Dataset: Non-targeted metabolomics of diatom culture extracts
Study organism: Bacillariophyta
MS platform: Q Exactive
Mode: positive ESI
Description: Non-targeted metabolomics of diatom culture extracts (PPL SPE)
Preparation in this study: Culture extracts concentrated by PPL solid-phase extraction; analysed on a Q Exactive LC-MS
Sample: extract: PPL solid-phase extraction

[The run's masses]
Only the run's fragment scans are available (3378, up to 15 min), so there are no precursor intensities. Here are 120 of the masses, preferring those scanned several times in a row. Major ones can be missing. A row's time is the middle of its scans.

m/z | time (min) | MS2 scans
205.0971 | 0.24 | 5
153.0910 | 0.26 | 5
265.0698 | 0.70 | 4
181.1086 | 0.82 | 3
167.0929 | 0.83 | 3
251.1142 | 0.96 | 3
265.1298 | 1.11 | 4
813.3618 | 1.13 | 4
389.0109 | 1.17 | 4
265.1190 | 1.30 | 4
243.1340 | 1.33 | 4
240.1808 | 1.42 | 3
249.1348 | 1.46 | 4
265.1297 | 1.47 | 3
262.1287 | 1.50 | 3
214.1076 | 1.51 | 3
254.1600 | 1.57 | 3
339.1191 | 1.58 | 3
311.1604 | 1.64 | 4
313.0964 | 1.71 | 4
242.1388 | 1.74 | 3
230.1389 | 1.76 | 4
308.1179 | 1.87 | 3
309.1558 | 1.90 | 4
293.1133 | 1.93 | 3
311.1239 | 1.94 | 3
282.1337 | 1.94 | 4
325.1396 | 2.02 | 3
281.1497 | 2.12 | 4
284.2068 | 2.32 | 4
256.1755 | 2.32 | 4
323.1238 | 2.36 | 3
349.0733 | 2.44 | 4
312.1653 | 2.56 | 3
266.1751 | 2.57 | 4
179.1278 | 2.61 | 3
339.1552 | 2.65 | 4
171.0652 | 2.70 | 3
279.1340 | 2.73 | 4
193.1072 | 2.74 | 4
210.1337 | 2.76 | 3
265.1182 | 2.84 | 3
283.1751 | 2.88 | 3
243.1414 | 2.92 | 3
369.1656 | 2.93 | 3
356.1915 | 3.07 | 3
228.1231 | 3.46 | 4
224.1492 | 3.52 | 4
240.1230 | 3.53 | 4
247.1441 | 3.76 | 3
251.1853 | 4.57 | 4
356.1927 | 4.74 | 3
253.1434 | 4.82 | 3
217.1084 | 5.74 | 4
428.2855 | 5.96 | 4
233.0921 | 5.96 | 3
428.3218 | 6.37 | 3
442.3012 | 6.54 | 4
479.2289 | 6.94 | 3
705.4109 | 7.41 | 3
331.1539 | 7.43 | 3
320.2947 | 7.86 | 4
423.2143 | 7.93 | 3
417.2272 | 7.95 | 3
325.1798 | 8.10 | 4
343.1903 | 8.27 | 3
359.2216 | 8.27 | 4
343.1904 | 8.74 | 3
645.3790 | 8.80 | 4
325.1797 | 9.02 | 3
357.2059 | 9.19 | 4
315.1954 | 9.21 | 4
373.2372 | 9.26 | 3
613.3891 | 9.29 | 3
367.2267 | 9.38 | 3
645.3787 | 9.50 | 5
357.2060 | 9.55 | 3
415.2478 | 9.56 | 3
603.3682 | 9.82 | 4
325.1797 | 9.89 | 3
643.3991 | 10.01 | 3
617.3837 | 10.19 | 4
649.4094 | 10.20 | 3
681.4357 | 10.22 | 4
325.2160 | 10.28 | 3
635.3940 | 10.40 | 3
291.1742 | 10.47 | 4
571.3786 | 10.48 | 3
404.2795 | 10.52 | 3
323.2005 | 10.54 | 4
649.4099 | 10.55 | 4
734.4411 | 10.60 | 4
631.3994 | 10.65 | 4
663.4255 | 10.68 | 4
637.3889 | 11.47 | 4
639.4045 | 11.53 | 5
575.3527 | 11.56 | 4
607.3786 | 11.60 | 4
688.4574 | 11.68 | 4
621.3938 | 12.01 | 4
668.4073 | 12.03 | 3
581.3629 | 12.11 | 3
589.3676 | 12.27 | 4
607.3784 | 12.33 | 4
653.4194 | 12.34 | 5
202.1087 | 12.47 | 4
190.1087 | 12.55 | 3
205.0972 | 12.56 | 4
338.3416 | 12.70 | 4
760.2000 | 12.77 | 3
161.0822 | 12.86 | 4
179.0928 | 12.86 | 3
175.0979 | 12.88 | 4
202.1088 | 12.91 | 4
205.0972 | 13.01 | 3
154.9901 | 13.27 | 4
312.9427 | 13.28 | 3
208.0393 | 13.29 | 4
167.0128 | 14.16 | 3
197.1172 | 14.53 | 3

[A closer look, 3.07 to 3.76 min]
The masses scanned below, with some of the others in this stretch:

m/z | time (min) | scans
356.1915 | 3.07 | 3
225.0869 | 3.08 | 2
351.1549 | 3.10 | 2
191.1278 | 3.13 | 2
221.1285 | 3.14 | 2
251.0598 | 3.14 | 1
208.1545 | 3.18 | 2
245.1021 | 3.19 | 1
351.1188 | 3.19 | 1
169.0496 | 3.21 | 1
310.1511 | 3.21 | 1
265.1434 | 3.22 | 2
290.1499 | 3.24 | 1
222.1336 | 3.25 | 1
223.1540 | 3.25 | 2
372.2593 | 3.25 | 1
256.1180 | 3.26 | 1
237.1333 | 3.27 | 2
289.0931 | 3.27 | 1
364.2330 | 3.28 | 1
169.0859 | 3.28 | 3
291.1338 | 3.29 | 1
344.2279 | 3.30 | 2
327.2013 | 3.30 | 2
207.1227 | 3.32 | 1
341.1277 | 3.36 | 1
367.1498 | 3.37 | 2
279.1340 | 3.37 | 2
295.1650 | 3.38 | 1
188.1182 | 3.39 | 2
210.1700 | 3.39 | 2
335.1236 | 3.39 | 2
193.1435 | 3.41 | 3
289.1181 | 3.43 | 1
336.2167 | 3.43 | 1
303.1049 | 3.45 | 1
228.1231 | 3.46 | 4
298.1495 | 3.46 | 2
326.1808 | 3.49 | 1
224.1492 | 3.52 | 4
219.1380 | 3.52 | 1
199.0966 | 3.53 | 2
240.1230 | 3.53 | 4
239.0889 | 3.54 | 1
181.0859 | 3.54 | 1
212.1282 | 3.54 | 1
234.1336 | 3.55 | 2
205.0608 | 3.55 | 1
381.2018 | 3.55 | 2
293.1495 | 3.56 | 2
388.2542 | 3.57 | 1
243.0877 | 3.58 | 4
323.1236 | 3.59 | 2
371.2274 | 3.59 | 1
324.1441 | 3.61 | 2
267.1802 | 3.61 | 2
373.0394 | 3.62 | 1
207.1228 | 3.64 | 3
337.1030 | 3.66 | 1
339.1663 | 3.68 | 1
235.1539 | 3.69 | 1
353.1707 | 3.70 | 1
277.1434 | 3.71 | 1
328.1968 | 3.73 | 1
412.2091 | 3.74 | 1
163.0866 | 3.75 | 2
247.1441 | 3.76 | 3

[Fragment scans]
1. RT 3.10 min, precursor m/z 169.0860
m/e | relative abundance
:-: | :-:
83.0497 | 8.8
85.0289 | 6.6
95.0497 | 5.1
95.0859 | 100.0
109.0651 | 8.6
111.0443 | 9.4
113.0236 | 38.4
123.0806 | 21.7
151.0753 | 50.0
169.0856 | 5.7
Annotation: Ion C9H13O3+, likely [M+H]+ of C9H12O3; structure open. Confidence 0.72.
Assigned peaks: m/z 83.0497 C5H7O+ (C4H6O2 lost); m/z 85.0289 C4H5O2+ (C5H8O lost); m/z 95.0497 C6H7O+ (C3H6O2 lost); m/z 95.0859 C7H11+ (C2H2O3 lost); m/z 109.0651 C7H9O+ (C2H4O2 lost); m/z 111.0443 C6H7O2+ (C3H6O lost); m/z 113.0236 C5H5O3+ (C4H8 lost); m/z 151.0753 C9H11O2+ (H2O lost); m/z 169.0856 precursor

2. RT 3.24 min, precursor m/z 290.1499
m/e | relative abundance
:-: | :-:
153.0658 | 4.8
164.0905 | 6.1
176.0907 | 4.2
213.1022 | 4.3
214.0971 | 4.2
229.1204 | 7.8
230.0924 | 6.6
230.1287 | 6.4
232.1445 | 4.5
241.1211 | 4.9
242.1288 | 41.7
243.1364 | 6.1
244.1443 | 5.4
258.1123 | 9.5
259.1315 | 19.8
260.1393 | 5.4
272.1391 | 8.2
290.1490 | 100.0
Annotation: Ion C15H20N3O3+, likely [M+H]+ of C15H19N3O3; structure open. Confidence 0.84.
Assigned peaks: m/z 153.0658 C7H9N2O2+; m/z 213.1022 C13H13N2O+ (C2H7NO2 lost); m/z 214.0971 C12H12N3O+ (C3H8O2 lost); m/z 229.1204 C13H15N3O+•; m/z 230.0924 C12H12N3O2+ (C3H8O lost); m/z 230.1287 C13H16N3O+ (C2H4O2 lost); m/z 232.1445 C13H18N3O+ (C2H2O2 lost); m/z 241.1211 C14H15N3O+•; m/z 242.1288 C14H16N3O+ (CH4O2 lost); m/z 243.1364 C14H17N3O+•; m/z 244.1443 C14H18N3O+ (CH2O2 lost); m/z 259.1315 C14H17N3O2+•; m/z 260.1393 C14H18N3O2+ (CH2O lost); m/z 272.1391 C15H18N3O2+ (H2O lost); m/z 290.1490 precursor

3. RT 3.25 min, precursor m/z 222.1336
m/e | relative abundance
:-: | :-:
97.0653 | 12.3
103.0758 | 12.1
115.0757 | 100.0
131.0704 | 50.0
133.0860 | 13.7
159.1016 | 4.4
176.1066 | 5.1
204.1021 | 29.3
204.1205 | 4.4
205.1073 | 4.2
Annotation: Ion formula C9H20NO5+; adduct and structure open. Confidence 0.99.
Assigned peaks: m/z 97.0653 C6H9O+; m/z 103.0758 C5H11O2+; m/z 115.0757 C6H11O2+; m/z 131.0704 C6H11O3+ (C3H9NO2 lost); m/z 159.1016 C8H15O3+ (CH5NO2 lost)

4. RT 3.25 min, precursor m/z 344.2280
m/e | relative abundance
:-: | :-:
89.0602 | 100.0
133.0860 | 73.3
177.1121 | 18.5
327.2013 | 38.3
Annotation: heptaethylene glycol, OCCOCCOCCOCCOCCOCCOCCO; C14H30O8, [M+NH4]+. No standard was run. Confidence 0.96.
Ranked candidates for C14H30O8 [M+NH4]+: heptaethylene glycol, OCCOCCOCCOCCOCCOCCOCCO, p=96%; none of these, p=4%
Assigned peaks: m/z 89.0602 C4H9O2+; m/z 177.1121 C8H17O4+; m/z 327.2013 C14H31O8+ (NH3 lost)

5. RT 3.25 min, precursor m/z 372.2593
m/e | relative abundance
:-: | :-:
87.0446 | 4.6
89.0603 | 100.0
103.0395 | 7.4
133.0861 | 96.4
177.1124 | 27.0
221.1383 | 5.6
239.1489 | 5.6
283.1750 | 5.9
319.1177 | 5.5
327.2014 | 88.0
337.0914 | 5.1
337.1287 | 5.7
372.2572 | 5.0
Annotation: Ion C16H38NO8+, likely [M+NH4]+ of C16H34O8; structure open. Confidence 0.95.
Ranked candidates for C16H34O8 [M+NH4]+: CCOCCOCCOCCOCCOCCOCCOCCO, p=20%; none of these, p=80%
Assigned peaks: m/z 87.0446 C4H7O2+; m/z 89.0603 C4H9O2+; m/z 103.0395 C4H7O3+; m/z 177.1124 C8H17O4+; m/z 239.1489 C10H23O6+; m/z 283.1750 C12H27O7+ (C4H11NO lost); m/z 327.2014 C14H31O8+ (C2H7N lost); m/z 372.2572 precursor

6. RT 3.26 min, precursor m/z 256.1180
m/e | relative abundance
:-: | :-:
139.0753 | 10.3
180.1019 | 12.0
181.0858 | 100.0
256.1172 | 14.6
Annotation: Ion C12H18NO5+, likely [M+H]+ of C12H17NO5; structure open. Confidence 0.86. Likely class: Carboxylic acids and derivatives.
Assigned peaks: m/z 139.0753 C8H11O2+; m/z 180.1019 C10H14NO2+ (C2H4O3 lost); m/z 181.0858 C10H13O3+ (C2H5NO2 lost); m/z 256.1172 precursor

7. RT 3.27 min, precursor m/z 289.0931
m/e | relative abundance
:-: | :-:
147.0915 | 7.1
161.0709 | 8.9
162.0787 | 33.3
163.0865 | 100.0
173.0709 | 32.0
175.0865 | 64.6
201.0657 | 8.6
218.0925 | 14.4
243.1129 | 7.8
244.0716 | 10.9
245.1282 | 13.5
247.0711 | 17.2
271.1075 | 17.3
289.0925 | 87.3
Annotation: Ion C13H13N4O4+, likely [M+H]+ of C13H12N4O4; structure open. Confidence 0.84.
Assigned peaks: m/z 147.0915 C9H11N2+; m/z 161.0709 C9H9N2O+; m/z 162.0787 C9H10N2O+•; m/z 163.0865 C9H11N2O+; m/z 173.0709 C10H9N2O+; m/z 175.0865 C10H11N2O+; m/z 201.0657 C11H9N2O2+ (C2H4N2O2 lost); m/z 218.0925 C11H12N3O2+ (C2HNO2 lost); m/z 244.0716 C12H10N3O3+ (CH3NO lost); m/z 247.0711 C12H11N2O4+ (CH2N2 lost); m/z 289.0925 precursor

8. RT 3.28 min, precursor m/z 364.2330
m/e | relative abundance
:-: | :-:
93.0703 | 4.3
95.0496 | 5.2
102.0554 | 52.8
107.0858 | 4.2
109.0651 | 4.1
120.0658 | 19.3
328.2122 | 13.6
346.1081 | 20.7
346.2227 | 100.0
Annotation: Tentative composition C17H34NO7+. Confidence 0.76.
Assigned peaks: m/z 93.0703 C7H9+; m/z 95.0496 C6H7O+; m/z 102.0554 C4H8NO2+; m/z 107.0858 C8H11+; m/z 109.0651 C7H9O+; m/z 120.0658 C4H10NO3+; m/z 328.2122 C17H30NO5+ (2 H2O lost); m/z 346.2227 C17H32NO6+ (H2O lost)

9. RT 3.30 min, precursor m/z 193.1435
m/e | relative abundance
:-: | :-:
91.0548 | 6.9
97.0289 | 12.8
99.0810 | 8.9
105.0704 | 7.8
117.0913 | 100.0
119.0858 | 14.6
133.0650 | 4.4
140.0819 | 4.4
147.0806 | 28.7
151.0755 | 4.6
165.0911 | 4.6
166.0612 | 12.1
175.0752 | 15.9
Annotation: Ion C9H21O4+, likely [M+H]+ of C9H20O4; structure open. Confidence 0.95.
Assigned peaks: m/z 91.0548 C7H7+; m/z 99.0810 C6H11O+; m/z 105.0704 C8H9+; m/z 117.0913 C6H13O2+ (C3H8O2 lost)

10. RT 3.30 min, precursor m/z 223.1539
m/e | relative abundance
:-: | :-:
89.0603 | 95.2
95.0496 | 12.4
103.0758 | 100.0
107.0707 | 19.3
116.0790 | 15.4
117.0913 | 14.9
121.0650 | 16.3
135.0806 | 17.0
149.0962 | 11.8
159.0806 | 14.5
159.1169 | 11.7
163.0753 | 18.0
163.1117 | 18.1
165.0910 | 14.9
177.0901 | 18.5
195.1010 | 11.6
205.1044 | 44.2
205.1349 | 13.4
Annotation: Ion C10H23O5+, likely [M+H]+ of C10H22O5; structure open. Confidence 0.96.
Assigned peaks: m/z 89.0603 C4H9O2+; m/z 95.0496 C6H7O+; m/z 103.0758 C5H11O2+; m/z 107.0707 C4H11O3+; m/z 117.0913 C6H13O2+; m/z 121.0650 C8H9O+

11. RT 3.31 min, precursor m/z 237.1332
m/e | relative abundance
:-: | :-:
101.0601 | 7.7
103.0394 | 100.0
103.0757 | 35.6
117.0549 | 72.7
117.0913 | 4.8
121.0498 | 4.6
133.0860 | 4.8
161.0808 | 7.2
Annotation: Ion C10H21O6+, likely [M+H]+ of C10H20O6; structure open. Confidence 0.97.
Assigned peaks: m/z 101.0601 C5H9O2+; m/z 103.0394 C4H7O3+; m/z 103.0757 C5H11O2+; m/z 117.0549 C5H9O3+; m/z 117.0913 C6H13O2+; m/z 121.0498 C4H9O4+; m/z 161.0808 C7H13O4+ (C3H8O2 lost)

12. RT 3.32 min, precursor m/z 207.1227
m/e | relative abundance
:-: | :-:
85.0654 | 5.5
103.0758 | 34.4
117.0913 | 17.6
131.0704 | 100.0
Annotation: Tentative composition C9H19O5+. Confidence 0.79.
Ranked candidates for C9H18O5 [M+H]+: 2-(2-hydroxypropoxy)propyl 2-hydroxypropanoate, CC(O)COC(C)COC(=O)C(C)O, p=13%; CC(O)COCC(C)OC(=O)C(C)O (in silico), p=5%; none of these, p=82%
Assigned peaks: m/z 85.0654 C5H9O+; m/z 103.0758 C5H11O2+; m/z 117.0913 C6H13O2+ (C3H6O3 lost); m/z 131.0704 C6H11O3+ (C3H8O2 lost)

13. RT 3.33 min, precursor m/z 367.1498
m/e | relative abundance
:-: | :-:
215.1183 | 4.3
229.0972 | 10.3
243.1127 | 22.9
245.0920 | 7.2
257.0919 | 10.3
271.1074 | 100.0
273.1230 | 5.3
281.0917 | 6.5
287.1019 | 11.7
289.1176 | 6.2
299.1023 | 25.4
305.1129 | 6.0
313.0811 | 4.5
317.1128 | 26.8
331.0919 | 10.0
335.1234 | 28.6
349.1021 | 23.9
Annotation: Ion C17H23N2O7+, likely [M+H]+ of C17H22N2O7; structure open. Confidence 0.98.
Assigned peaks: m/z 215.1183 C13H15N2O+; m/z 229.0972 C13H13N2O2+; m/z 243.1127 C14H15N2O2+; m/z 245.0920 C13H13N2O3+; m/z 257.0919 C14H13N2O3+; m/z 271.1074 C15H15N2O3+; m/z 273.1230 C15H17N2O3+ (C2H6O4 lost); m/z 281.0917 C16H13N2O3+; m/z 289.1176 C15H17N2O4+ (C2H6O3 lost); m/z 299.1023 C16H15N2O4+; m/z 305.1129 C15H17N2O5+ (C2H6O2 lost); m/z 317.1128 C16H17N2O5+; m/z 335.1234 C16H19N2O6+ (CH4O lost)

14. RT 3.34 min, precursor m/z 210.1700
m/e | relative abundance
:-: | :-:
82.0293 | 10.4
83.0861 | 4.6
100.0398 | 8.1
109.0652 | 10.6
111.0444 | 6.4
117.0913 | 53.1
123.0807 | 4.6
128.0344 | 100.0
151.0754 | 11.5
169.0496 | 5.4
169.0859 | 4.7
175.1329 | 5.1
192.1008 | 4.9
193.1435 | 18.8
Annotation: Comes out with scan 9, and together they fit one molecule, C9H20O4, as [M+H]+ there and [M+NH4]+ here. The ion is then C9H24NO4+.

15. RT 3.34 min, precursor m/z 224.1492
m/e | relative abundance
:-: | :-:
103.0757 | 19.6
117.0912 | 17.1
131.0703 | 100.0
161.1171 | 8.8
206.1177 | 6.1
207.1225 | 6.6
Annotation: Ion formula C9H22NO5+; adduct and structure open. Confidence 1.00.
Assigned peaks: m/z 103.0757 C5H11O2+; m/z 117.0912 C6H13O2+; m/z 131.0703 C6H11O3+; m/z 161.1171 C8H17O3+ (CH5NO2 lost); m/z 207.1225 C9H19O5+ (NH3 lost)

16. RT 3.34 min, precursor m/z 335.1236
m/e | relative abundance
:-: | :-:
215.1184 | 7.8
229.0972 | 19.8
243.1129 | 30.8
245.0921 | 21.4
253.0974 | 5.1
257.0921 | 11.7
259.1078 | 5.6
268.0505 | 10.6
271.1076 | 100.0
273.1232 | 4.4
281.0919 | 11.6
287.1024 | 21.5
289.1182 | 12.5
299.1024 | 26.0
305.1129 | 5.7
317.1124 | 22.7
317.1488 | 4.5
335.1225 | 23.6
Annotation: Ion formula C16H19N2O6+; adduct and structure open. Confidence 0.99.
Assigned peaks: m/z 215.1184 C13H15N2O+; m/z 229.0972 C13H13N2O2+; m/z 243.1129 C14H15N2O2+ (C2H4O4 lost); m/z 245.0921 C13H13N2O3+ (C3H6O3 lost); m/z 253.0974 C15H13N2O2+; m/z 257.0921 C14H13N2O3+ (C2H6O3 lost); m/z 259.1078 C14H15N2O3+ (C2H4O3 lost); m/z 271.1076 C15H15N2O3+ (CH2O2 + H2O lost); m/z 273.1232 C15H17N2O3+ (CH2O3 lost); m/z 281.0919 C16H13N2O3+ (3 H2O lost); m/z 287.1024 C15H15N2O4+ (CH4O2 lost); m/z 289.1182 C15H17N2O4+ (CH2O2 lost); m/z 299.1024 C16H15N2O4+ (2 H2O lost); m/z 305.1129 C15H17N2O5+ (CH2O lost); m/z 335.1225 precursor

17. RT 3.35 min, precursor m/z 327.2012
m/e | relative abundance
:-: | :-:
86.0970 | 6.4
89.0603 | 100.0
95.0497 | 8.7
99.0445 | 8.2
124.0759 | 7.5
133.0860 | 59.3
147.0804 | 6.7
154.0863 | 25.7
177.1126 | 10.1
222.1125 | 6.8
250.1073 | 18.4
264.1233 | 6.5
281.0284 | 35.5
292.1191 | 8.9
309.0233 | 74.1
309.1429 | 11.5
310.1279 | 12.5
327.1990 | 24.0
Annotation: Elutes with scan 4, and together they fit one molecule, C14H30O8, as [M+NH4]+ there and [M+H]+ here. [M+H]+ of C14H30O8; best candidate, uncertain: heptaethylene glycol, OCCOCCOCCOCCOCCOCCOCCO.

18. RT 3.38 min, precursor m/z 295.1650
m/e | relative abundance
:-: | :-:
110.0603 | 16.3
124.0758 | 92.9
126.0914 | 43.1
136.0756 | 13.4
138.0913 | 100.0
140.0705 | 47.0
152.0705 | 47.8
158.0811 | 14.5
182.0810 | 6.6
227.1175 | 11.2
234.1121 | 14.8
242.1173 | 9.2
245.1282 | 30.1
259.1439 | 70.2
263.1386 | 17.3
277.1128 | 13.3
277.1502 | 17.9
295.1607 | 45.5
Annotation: Tentative composition C15H23N2O4+. Confidence 0.72.
Assigned peaks: m/z 110.0603 C6H8NO+; m/z 124.0758 C7H10NO+; m/z 126.0914 C7H12NO+; m/z 136.0756 C8H10NO+; m/z 138.0913 C8H12NO+; m/z 140.0705 C7H10NO2+; m/z 152.0705 C8H10NO2+; m/z 158.0811 C7H12NO3+; m/z 182.0810 C9H12NO3+; m/z 227.1175 C14H15N2O+; m/z 234.1121 C13H16NO3+ (C2H7NO lost); m/z 242.1173 C15H16NO2+ (2 H2O + NH3 lost); m/z 245.1282 C14H17N2O2+; m/z 259.1439 C15H19N2O2+ (2 H2O lost); m/z 263.1386 C14H19N2O3+ (CH4O lost)

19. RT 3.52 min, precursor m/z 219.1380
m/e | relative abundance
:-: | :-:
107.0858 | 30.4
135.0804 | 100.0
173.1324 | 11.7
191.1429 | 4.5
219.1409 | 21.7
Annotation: Ion formula C14H19O2+; adduct and structure open. Confidence 1.00.
Assigned peaks: m/z 107.0858 C8H11+; m/z 173.1324 C13H17+ (CH2O2 lost); m/z 191.1429 C13H19O+ (CO lost)

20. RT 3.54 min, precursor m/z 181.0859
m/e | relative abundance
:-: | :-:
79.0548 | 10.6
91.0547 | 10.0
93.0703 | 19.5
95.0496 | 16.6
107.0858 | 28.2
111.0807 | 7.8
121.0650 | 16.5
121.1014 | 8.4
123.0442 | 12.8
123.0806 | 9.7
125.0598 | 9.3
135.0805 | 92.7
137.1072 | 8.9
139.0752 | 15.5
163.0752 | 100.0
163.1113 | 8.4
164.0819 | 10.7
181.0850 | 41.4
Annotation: Ion formula C10H13O3+; adduct and structure open. Confidence 1.00.
Assigned peaks: m/z 79.0548 C6H7+; m/z 91.0547 C7H7+ (C3H6O3 lost); m/z 93.0703 C7H9+ (C3H4O3 lost); m/z 95.0496 C6H7O+ (C4H6O2 lost); m/z 107.0858 C8H11+ (C2H2O3 lost); m/z 111.0807 C7H11O+ (C3H2O2 lost); m/z 121.0650 C8H9O+ (C2H4O2 lost); m/z 123.0442 C7H7O2+ (C3H6O lost); m/z 125.0598 C7H9O2+ (C3H4O lost); m/z 139.0752 C8H11O2+ (C2H2O lost); m/z 163.0752 C10H11O2+ (H2O lost); m/z 181.0850 precursor

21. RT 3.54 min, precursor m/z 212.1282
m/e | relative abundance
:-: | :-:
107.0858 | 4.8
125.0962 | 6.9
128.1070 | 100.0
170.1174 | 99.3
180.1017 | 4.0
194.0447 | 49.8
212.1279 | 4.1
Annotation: Ion formula C11H18NO3+; adduct and structure open. Confidence 0.99.
Assigned peaks: m/z 107.0858 C8H11+; m/z 125.0962 C8H13O+ (C3H5NO2 lost); m/z 128.1070 C7H14NO+ (C4H4O2 lost); m/z 170.1174 C9H16NO2+ (C2H2O lost); m/z 180.1017 C10H14NO2+ (CH4O lost); m/z 212.1279 precursor

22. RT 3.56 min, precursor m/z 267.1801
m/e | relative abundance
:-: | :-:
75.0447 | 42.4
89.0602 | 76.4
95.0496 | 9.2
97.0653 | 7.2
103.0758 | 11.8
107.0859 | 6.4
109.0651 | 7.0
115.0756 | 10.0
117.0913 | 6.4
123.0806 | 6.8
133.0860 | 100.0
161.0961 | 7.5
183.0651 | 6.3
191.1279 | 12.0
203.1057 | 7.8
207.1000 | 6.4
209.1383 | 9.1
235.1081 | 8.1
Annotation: Ion C12H27O6+, likely [M+H]+ of C12H26O6; structure open. Confidence 0.94.
Assigned peaks: m/z 75.0447 C3H7O2+; m/z 89.0602 C4H9O2+; m/z 95.0496 C6H7O+; m/z 97.0653 C6H9O+; m/z 103.0758 C5H11O2+; m/z 107.0859 C8H11+; m/z 109.0651 C7H9O+; m/z 115.0756 C6H11O2+; m/z 117.0913 C6H13O2+; m/z 191.1279 C9H19O4+ (C3H8O2 lost); m/z 209.1383 C9H21O5+ (C3H6O lost)

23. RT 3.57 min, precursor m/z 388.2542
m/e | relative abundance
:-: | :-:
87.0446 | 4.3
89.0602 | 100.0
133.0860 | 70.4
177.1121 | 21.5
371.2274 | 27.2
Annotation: Octaethylene glycol, OCCOCCOCCOCCOCCOCCOCCOCCO; C16H34O9, [M+NH4]+. No standard was run. Confidence 0.91.
Ranked candidates for C16H34O9 [M+NH4]+: Octaethylene glycol, OCCOCCOCCOCCOCCOCCOCCOCCO, p=91%; none of these, p=9%
Assigned peaks: m/z 87.0446 C4H7O2+; m/z 89.0602 C4H9O2+; m/z 177.1121 C8H17O4+; m/z 371.2274 C16H35O9+ (NH3 lost)

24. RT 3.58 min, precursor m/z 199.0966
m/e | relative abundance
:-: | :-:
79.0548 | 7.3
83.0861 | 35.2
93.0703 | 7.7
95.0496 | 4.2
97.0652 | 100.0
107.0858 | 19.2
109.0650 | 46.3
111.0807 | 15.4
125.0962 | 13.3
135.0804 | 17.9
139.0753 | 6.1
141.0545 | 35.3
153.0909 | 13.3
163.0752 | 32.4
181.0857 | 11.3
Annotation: Ion formula C10H15O4+; adduct and structure open. Confidence 1.00.
Assigned peaks: m/z 79.0548 C6H7+; m/z 83.0861 C6H11+; m/z 93.0703 C7H9+; m/z 95.0496 C6H7O+; m/z 97.0652 C6H9O+; m/z 107.0858 C8H11+ (C2H4O4 lost); m/z 109.0650 C7H9O+ (C3H6O3 lost); m/z 111.0807 C7H11O+ (C3H4O3 lost); m/z 125.0962 C8H13O+ (C2H2O3 lost); m/z 139.0753 C8H11O2+ (C2H4O2 lost); m/z 141.0545 C7H9O3+ (C3H6O lost); m/z 153.0909 C9H13O2+ (CH2O2 lost); m/z 163.0752 C10H11O2+ (2 H2O lost); m/z 181.0857 C10H13O3+ (H2O lost)

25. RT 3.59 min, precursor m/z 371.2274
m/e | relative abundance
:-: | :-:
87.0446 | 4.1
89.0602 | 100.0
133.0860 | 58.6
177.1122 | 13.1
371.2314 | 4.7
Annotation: Appears at about the same time as scan 23, and the two masses fit one molecule, C16H34O9, as [M+NH4]+ there and [M+H]+ here. So this ion is probably C16H35O9+.
Assigned peaks: m/z 87.0446 C4H7O2+; m/z 89.0602 C4H9O2+; m/z 177.1122 C8H17O4+; m/z 371.2314 precursor

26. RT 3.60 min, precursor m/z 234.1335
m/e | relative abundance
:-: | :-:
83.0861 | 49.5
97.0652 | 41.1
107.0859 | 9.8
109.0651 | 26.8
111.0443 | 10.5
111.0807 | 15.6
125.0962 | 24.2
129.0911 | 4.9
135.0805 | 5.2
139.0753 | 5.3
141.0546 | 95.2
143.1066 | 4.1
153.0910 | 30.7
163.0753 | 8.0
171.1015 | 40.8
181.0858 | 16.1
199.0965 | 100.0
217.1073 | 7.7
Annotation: Ion C10H20NO5+, likely [M+NH4]+ of C10H16O5; structure open. Confidence 0.99.
Assigned peaks: m/z 83.0861 C6H11+; m/z 97.0652 C6H9O+; m/z 107.0859 C8H11+; m/z 109.0651 C7H9O+; m/z 111.0443 C6H7O2+; m/z 111.0807 C7H11O+; m/z 125.0962 C8H13O+; m/z 129.0911 C7H13O2+; m/z 139.0753 C8H11O2+; m/z 141.0546 C7H9O3+; m/z 143.1066 C8H15O2+ (C2H5NO3 lost); m/z 153.0910 C9H13O2+; m/z 163.0753 C10H11O2+; m/z 171.1015 C9H15O3+ (CH5NO2 lost); m/z 181.0858 C10H13O3+ (2 H2O + NH3 lost); m/z 199.0965 C10H15O4+ (H2O + NH3 lost); m/z 217.1073 C10H17O5+ (NH3 lost)

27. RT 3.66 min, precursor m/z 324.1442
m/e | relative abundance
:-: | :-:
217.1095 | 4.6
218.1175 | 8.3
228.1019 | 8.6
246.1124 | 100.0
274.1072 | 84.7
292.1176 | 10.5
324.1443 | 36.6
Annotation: Ion C16H22NO6+, likely [M+H]+ of C16H21NO6; structure open. Confidence 0.84.
Assigned peaks: m/z 218.1175 C13H16NO2+; m/z 228.1019 C14H14NO2+; m/z 246.1124 C14H16NO3+ (C2H6O3 lost); m/z 274.1072 C15H16NO4+; m/z 292.1176 C15H18NO5+ (CH4O lost); m/z 324.1443 precursor

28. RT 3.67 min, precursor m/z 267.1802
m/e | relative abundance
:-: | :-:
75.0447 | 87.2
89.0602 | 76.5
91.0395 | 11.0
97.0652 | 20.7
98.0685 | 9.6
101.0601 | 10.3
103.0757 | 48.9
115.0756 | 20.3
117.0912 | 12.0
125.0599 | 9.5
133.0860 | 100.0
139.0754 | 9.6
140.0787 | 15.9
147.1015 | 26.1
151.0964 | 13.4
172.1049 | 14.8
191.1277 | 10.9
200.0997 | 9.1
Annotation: Ion C12H27O6+, likely [M+H]+ of C12H26O6; structure open. Confidence 0.95.
Assigned peaks: m/z 75.0447 C3H7O2+; m/z 89.0602 C4H9O2+; m/z 91.0395 C3H7O3+; m/z 97.0652 C6H9O+; m/z 101.0601 C5H9O2+; m/z 103.0757 C5H11O2+; m/z 115.0756 C6H11O2+; m/z 117.0912 C6H13O2+; m/z 125.0599 C7H9O2+; m/z 139.0754 C8H11O2+; m/z 147.1015 C7H15O3+; m/z 151.0964 C6H15O4+; m/z 191.1277 C9H19O4+ (C3H8O2 lost)

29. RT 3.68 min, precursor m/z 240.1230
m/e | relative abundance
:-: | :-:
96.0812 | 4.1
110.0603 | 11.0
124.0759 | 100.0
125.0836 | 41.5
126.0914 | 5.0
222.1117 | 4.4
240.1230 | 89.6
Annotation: Ion formula C12H18NO4+; adduct and structure open. Confidence 0.99.
Assigned peaks: m/z 96.0812 C6H10N+; m/z 110.0603 C6H8NO+; m/z 124.0759 C7H10NO+; m/z 126.0914 C7H12NO+; m/z 240.1230 precursor

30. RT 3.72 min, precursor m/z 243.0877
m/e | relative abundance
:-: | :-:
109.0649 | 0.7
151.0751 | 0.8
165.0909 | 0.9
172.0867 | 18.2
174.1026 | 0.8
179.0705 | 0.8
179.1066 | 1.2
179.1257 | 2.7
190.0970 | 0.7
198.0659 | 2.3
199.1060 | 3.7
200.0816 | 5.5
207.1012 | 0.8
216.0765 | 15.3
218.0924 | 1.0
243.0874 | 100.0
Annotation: lumichrome, Cc1cc2nc3[nH]c(=O)[nH]c(=O)c3nc2cc1C or a close isomer (C12H10N4O2, [M+H]+). Confidence 0.92.
Ranked candidates for C12H10N4O2 [M+H]+: lumichrome, Cc1cc2nc3[nH]c(=O)[nH]c(=O)c3nc2cc1C, p=45%; none of these, p=55%
Assigned peaks: m/z 172.0867 C10H10N3+ (C2HNO2 lost); m/z 198.0659 C11H8N3O+ (CH3NO lost); m/z 200.0816 C11H10N3O+ (HNCO lost); m/z 216.0765 C11H10N3O2+ (HCN lost); m/z 243.0874 precursor

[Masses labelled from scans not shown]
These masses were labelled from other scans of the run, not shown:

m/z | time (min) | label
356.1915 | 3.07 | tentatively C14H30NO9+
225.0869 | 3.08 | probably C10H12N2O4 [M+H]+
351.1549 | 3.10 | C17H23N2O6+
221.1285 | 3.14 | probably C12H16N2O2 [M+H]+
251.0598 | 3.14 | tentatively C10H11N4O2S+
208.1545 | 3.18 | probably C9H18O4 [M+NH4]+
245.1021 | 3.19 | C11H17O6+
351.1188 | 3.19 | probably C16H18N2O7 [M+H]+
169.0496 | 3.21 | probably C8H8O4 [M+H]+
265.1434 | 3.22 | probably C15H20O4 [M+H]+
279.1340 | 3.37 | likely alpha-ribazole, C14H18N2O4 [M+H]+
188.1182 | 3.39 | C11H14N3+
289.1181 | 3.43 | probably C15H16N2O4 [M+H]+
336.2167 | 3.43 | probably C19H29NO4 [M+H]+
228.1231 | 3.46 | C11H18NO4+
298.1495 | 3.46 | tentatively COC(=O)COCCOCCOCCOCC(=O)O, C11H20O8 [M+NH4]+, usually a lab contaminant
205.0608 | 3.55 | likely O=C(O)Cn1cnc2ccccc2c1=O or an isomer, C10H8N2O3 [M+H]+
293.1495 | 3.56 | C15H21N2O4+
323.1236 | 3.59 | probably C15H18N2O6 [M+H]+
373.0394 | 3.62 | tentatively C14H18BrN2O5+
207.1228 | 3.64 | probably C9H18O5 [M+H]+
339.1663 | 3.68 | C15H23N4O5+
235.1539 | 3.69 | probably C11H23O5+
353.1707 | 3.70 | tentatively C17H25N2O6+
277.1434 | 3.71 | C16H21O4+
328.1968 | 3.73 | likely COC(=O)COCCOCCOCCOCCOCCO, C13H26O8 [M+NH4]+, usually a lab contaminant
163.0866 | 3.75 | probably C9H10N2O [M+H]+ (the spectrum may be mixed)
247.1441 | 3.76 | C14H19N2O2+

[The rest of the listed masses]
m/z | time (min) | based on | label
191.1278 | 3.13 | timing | probably [M+H]+ of the molecule that gives 208.1545 (C9H18O4)
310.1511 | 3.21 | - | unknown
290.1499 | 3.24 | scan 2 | probably C15H19N3O3 [M+H]+
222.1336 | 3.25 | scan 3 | C9H20NO5+
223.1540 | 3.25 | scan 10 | probably C10H22O5 [M+H]+
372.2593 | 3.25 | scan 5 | probably C16H34O8 [M+NH4]+
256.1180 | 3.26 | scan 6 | probably C12H17NO5 [M+H]+
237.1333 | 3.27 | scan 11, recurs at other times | probably C10H20O6 [M+H]+ (perhaps background, or a peak's tail)
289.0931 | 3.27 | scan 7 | probably C13H12N4O4 [M+H]+
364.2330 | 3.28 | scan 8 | tentatively C17H34NO7+
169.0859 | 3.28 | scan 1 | probably C9H12O3 [M+H]+
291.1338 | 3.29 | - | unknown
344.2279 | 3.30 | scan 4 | heptaethylene glycol, C14H30O8 [M+NH4]+, usually a lab contaminant
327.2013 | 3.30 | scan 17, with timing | probably [M+H]+ of the molecule that gives 344.2279 (heptaethylene glycol), usually a lab contaminant
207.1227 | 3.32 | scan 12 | tentatively C9H19O5+
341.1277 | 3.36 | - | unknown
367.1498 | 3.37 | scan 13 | probably C17H22N2O7 [M+H]+
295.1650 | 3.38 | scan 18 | tentatively C15H23N2O4+
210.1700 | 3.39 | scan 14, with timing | probably [M+NH4]+ of the molecule that gives 193.1435 (C9H20O4)
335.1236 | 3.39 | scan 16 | C16H19N2O6+
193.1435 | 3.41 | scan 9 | probably C9H20O4 [M+H]+
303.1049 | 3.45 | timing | probably [M+Na]+ of the molecule that gives 298.1495 (tentatively COC(=O)COCCOCCOCCOCC(=O)O), usually a lab contaminant
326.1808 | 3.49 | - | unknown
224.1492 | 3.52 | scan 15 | C9H22NO5+
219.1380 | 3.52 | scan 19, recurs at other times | C14H19O2+ (perhaps background, or a peak's tail)
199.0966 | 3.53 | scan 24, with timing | probably [M+H-H2O]+ of the molecule that gives 234.1336 (C10H16O5)
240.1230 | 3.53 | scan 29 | C12H18NO4+
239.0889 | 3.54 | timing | probably [M+Na]+ of the molecule that gives 234.1336 (C10H16O5)
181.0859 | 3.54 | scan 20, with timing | probably [M+H-2H2O]+ of the molecule that gives 234.1336 (C10H16O5)
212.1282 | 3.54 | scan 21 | C11H18NO3+
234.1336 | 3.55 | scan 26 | probably C10H16O5 [M+NH4]+
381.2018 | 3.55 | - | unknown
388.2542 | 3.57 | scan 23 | Octaethylene glycol, C16H34O9 [M+NH4]+, usually a lab contaminant
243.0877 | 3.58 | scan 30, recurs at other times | lumichrome or an isomer, C12H10N4O2 [M+H]+ (perhaps background, or a peak's tail)
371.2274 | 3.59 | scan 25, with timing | probably [M+H]+ of the molecule that gives 388.2542 (Octaethylene glycol), usually a lab contaminant
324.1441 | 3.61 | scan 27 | probably C16H21NO6 [M+H]+
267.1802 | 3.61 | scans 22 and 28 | probably C12H26O6 [M+H]+
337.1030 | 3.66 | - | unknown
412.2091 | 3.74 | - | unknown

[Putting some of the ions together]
- At 3.18 min, 2 masses probably come from one molecule, C9H18O4: 208.1545 [M+NH4]+ and 191.1278 [M+H]+.
- At 3.30 min, 2 masses probably come from one molecule, heptaethylene glycol (C14H30O8), usually a lab contaminant: 344.2279 [M+NH4]+ and 327.2013 [M+H]+.
- At 3.41 min, 2 masses probably come from one molecule, C9H20O4: 193.1435 [M+H]+ and 210.1700 [M+NH4]+.
- At 3.46 min, 2 masses probably come from one molecule, tentatively COC(=O)COCCOCCOCCOCC(=O)O (C11H20O8), usually a lab contaminant: 298.1495 [M+NH4]+ and 303.1049 [M+Na]+.
- At 3.55 min, 4 masses probably come from one molecule, C10H16O5: 234.1336 [M+NH4]+, 239.0889 [M+Na]+, 199.0966 [M+H-H2O]+ and 181.0859 [M+H-2H2O]+.
- At 3.57 min, 2 masses probably come from one molecule, Octaethylene glycol (C16H34O9), usually a lab contaminant: 388.2542 [M+NH4]+ and 371.2274 [M+H]+.